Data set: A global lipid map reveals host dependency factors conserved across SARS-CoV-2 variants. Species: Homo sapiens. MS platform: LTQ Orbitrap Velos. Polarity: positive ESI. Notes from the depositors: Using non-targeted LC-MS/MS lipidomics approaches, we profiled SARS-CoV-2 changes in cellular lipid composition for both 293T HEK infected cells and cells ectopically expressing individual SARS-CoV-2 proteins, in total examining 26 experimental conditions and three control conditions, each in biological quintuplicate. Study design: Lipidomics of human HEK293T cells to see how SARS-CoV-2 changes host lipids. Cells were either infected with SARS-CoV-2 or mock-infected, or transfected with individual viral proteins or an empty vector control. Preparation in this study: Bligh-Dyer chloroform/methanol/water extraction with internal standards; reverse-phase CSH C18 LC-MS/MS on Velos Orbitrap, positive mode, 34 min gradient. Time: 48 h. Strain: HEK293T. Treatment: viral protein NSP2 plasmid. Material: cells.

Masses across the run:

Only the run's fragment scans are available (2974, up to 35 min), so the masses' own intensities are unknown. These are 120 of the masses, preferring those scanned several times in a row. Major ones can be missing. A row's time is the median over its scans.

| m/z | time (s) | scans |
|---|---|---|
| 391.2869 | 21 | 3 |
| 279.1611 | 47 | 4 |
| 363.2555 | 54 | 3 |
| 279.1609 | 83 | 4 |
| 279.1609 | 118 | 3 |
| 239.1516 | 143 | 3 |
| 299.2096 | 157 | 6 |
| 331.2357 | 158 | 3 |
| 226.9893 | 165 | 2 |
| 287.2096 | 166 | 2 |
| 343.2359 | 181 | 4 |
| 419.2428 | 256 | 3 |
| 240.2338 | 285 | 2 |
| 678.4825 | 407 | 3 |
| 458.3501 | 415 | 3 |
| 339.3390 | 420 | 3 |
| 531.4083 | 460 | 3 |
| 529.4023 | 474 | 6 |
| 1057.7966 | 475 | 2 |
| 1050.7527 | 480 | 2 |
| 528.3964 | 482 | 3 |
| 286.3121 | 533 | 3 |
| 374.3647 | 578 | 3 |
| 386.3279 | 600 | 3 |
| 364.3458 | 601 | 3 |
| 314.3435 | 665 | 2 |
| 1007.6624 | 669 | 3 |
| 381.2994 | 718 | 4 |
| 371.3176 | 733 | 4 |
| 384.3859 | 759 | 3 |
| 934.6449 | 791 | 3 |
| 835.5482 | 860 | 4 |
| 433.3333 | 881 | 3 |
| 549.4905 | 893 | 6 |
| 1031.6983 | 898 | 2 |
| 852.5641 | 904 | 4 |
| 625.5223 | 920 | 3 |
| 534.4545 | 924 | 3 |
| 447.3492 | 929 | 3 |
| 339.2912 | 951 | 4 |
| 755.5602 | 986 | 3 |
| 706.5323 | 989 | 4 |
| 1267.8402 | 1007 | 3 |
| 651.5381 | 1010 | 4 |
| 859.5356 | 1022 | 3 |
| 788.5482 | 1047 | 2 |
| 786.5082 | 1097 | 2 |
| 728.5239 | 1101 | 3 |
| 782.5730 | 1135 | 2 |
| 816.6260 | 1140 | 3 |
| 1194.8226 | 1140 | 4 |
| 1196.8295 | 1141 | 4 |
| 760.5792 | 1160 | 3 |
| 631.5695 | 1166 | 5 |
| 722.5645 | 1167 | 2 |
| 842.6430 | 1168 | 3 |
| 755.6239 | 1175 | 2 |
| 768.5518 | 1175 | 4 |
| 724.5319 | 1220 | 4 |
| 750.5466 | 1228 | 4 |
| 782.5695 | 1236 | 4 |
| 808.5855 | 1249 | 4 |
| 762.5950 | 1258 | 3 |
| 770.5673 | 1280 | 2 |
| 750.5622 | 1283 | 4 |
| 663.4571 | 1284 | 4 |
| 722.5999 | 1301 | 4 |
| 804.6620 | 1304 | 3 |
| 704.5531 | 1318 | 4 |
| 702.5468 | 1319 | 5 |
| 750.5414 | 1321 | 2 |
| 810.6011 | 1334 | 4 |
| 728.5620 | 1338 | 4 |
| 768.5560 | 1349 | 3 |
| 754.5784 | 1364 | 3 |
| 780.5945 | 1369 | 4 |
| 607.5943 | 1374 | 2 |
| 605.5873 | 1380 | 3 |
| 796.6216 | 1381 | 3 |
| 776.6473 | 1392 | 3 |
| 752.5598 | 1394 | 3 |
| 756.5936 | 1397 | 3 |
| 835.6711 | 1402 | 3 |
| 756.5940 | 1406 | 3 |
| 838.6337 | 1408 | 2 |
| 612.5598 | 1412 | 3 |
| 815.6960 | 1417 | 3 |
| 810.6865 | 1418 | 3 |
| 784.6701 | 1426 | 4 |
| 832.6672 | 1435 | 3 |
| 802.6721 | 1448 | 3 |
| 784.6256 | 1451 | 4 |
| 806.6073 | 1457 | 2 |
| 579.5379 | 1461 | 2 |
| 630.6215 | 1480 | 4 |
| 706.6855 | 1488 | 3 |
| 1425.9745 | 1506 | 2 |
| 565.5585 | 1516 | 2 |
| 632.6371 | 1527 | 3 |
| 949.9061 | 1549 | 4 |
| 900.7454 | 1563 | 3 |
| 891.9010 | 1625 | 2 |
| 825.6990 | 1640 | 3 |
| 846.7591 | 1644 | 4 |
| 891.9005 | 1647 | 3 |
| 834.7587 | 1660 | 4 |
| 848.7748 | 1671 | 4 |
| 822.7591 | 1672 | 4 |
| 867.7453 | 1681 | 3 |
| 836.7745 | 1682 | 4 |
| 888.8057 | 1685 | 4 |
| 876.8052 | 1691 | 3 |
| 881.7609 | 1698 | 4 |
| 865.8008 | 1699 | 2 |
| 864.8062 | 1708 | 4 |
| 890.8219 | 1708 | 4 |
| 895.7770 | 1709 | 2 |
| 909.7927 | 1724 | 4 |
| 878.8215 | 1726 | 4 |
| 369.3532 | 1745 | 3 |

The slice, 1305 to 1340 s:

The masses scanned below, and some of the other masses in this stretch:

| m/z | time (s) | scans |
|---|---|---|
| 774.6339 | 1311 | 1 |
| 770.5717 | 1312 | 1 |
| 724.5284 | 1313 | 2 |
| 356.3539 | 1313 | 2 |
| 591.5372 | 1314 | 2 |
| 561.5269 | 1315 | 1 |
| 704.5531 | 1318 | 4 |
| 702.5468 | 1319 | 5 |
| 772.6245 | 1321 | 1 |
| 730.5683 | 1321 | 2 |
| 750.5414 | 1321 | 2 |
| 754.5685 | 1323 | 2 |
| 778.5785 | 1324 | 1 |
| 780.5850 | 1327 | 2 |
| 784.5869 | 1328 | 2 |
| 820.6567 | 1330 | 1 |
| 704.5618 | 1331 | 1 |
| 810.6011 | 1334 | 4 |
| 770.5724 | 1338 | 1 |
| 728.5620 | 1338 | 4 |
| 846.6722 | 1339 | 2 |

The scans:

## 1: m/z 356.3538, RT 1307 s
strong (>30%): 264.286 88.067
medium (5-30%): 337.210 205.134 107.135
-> The ion is C22H46NO2+. Much of the strong signal is not assigned to this ion.

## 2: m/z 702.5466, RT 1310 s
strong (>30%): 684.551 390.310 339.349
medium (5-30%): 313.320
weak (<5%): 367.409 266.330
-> Ion formula probably C39H77NO7P+. A better scan would help confirm this.

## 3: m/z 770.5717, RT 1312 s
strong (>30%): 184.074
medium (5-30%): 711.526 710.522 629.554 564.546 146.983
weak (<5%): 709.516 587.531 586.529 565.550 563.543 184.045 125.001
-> Fragments: 629.554 C41H73O4+, 184.074 C5H15NO4P+. The ion is C43H81NO8P+. Likely class: Glycerophospholipids.

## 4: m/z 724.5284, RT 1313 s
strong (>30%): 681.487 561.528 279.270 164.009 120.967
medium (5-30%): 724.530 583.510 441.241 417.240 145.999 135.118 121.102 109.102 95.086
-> Assigned ions: 681.487 C37H71NaO7P+, 561.528 C37H69O3+, 279.270 C19H35O+, 164.009 C2H8NNaO4P+. C39H76NNaO7P+; most likely C39H76NO7P as [M+Na]+. No structure assigned. Likely class: Glycerophospholipids.

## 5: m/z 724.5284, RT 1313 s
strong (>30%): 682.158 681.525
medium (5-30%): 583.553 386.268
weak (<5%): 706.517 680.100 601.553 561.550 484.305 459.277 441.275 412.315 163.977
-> Neutral losses: HNCO to 681.525. C39H76NNaO7P+; most likely C39H76NO7P as [M+Na]+. No structure assigned. Likely class: Glycerophospholipids. A better scan would help confirm this.

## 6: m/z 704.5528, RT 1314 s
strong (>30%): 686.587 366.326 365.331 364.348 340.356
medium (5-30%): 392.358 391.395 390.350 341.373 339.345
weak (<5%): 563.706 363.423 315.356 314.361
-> Ion formula probably C39H77NO7P+. The selected precursor is its M+2 isotope peak.

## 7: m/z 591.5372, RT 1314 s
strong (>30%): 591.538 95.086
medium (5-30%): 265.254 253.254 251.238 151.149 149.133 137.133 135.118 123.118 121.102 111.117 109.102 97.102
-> The ion is C38H71O4+. Likely class: Glycerolipids.

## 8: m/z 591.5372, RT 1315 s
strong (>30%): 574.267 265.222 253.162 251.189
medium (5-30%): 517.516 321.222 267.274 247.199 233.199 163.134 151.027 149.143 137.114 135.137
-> Ion formula probably C38H71O4+. A better scan would help confirm this. Much of the strong signal is not assigned to this ion.

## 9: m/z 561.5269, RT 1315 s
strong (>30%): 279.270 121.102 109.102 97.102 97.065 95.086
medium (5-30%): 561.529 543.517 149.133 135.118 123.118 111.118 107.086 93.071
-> Assigned ions: 279.270 C19H35O+, 121.102 C9H13+, 97.065 C6H9O+, 95.086 C7H11+. Ion formula probably C37H69O3+.

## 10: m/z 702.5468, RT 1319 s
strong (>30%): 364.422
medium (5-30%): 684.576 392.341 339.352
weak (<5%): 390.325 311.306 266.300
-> Ion formula probably C39H77NO7P+. Much of the strong signal is not assigned to this ion.

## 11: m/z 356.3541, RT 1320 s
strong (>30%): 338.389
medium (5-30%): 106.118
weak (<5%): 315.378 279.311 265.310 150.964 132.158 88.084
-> The ion is C22H46NO2+. Much of the strong signal is not assigned to this ion.

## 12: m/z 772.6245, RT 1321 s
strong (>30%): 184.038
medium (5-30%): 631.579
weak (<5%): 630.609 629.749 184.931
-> Ion formula probably C44H87NO7P+. A better scan would help confirm this.

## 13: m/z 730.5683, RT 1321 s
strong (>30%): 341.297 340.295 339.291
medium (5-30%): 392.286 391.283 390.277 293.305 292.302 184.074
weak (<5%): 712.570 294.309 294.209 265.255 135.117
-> Ion formula probably C41H79NO7P+. The selected precursor is its M+2 isotope peak.

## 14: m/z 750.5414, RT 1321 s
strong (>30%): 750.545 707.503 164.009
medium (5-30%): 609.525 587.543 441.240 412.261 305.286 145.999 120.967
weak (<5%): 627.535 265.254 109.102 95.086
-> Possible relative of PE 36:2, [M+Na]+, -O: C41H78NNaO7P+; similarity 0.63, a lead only.

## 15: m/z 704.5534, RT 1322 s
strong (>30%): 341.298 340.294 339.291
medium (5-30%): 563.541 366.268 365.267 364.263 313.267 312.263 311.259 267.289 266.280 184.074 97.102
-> Low-mass fragments fit 97.102 C7H13+.

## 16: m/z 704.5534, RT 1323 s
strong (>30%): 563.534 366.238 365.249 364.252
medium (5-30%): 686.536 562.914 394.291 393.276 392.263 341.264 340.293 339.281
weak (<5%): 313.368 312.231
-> Neutral losses: C2H8NO4P to 563.534. Ion formula probably C39H77NO7P+. The selected precursor is its M+2 isotope peak.

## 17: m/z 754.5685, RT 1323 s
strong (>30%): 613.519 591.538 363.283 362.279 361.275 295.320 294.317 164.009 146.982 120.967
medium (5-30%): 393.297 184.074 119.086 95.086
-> Low-mass fragments fit 119.086 C9H11+, 95.086 C7H11+.

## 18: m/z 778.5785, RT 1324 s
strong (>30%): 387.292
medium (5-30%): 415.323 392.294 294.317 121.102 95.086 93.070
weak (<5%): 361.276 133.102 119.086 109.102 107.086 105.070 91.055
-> Assigned product ions: 415.323 C27H43O3+, 392.294 C20H43NO4P+, 387.292 C25H39O3+, 294.317 C20H40N+, 95.086 C7H11+, 93.070 C7H9+. The ion is C45H81NO7P+. Likely class: Glycerophospholipids.

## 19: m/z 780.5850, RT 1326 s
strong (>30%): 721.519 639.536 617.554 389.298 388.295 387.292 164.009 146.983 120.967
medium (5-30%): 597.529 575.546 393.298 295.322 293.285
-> Not annotated.

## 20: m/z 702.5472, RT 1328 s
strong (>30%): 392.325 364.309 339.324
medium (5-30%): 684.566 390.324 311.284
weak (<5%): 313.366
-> The ion is C39H77NO7P+. A better scan would help confirm this.

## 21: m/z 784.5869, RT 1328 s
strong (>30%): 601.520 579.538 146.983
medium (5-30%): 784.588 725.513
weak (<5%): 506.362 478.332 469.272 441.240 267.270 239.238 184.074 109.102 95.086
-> Neutral losses: C3H9N to 725.513. Ion formula probably C42H84NNaO8P+. Likely class: Glycerophospholipids.

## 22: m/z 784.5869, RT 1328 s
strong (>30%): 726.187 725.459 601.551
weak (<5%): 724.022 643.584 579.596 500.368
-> Ion formula probably C42H84NNaO8P+. A better scan would help confirm this. Much of the strong signal is not assigned to this ion.

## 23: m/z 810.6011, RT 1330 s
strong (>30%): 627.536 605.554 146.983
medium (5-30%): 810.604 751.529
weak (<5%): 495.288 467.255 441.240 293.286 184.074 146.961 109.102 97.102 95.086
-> Neutral losses: C3H9N to 751.529. The ion is C44H86NNaO8P+. A better scan would help confirm this.

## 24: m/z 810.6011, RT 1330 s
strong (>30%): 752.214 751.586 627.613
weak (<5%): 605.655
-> The ion is C44H86NNaO8P+. A better scan would help confirm this.

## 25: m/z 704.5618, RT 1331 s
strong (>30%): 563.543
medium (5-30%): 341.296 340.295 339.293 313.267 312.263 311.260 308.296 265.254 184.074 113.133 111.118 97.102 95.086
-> Fragment formulas: 563.543 C37H71O3+, 311.260 C19H35O3+, 308.296 C20H38NO+, 184.074 C5H15NO4P+. The ion is C39H79NO7P+. Likely class: Glycerophospholipids.

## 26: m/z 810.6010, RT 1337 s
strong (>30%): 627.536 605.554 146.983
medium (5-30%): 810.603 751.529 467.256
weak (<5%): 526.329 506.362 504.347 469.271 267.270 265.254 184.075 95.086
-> Neutral losses: C3H9N to 751.529. Ion formula probably C44H86NNaO8P+. A better scan would help confirm this.

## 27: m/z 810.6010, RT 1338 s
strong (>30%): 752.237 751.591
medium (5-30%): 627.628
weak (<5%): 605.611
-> Ion formula probably C44H86NNaO8P+. A better scan would help confirm this.

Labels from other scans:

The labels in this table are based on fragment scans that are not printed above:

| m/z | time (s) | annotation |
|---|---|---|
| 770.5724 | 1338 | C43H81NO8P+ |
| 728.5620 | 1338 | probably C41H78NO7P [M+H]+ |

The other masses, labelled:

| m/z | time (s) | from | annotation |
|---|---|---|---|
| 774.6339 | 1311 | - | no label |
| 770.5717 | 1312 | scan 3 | C43H81NO8P+ |
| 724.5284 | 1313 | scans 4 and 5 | probably C39H76NO7P [M+Na]+ |
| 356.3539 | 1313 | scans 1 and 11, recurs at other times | probably C22H46NO2+ (the spectrum may be mixed) (perhaps background, or a peak's tail) |
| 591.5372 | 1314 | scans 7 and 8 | C38H71O4+ |
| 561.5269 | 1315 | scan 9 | tentatively C37H69O3+ |
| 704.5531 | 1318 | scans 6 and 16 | perhaps an isotope peak of C39H77NO7P+ |
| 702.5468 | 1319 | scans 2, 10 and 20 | tentatively C39H77NO7P+ |
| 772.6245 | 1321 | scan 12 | tentatively C44H87NO7P+ |
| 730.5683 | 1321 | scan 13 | perhaps an isotope peak of C41H79NO7P+ |
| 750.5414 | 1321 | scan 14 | no label |
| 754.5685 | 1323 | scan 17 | no label |
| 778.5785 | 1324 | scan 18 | C45H81NO7P+ |
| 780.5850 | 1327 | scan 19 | no label |
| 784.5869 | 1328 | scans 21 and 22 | tentatively C42H84NNaO8P+ |
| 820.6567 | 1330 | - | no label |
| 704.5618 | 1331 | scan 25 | C39H79NO7P+ |
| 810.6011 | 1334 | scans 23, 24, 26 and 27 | probably C44H86NNaO8P+ |
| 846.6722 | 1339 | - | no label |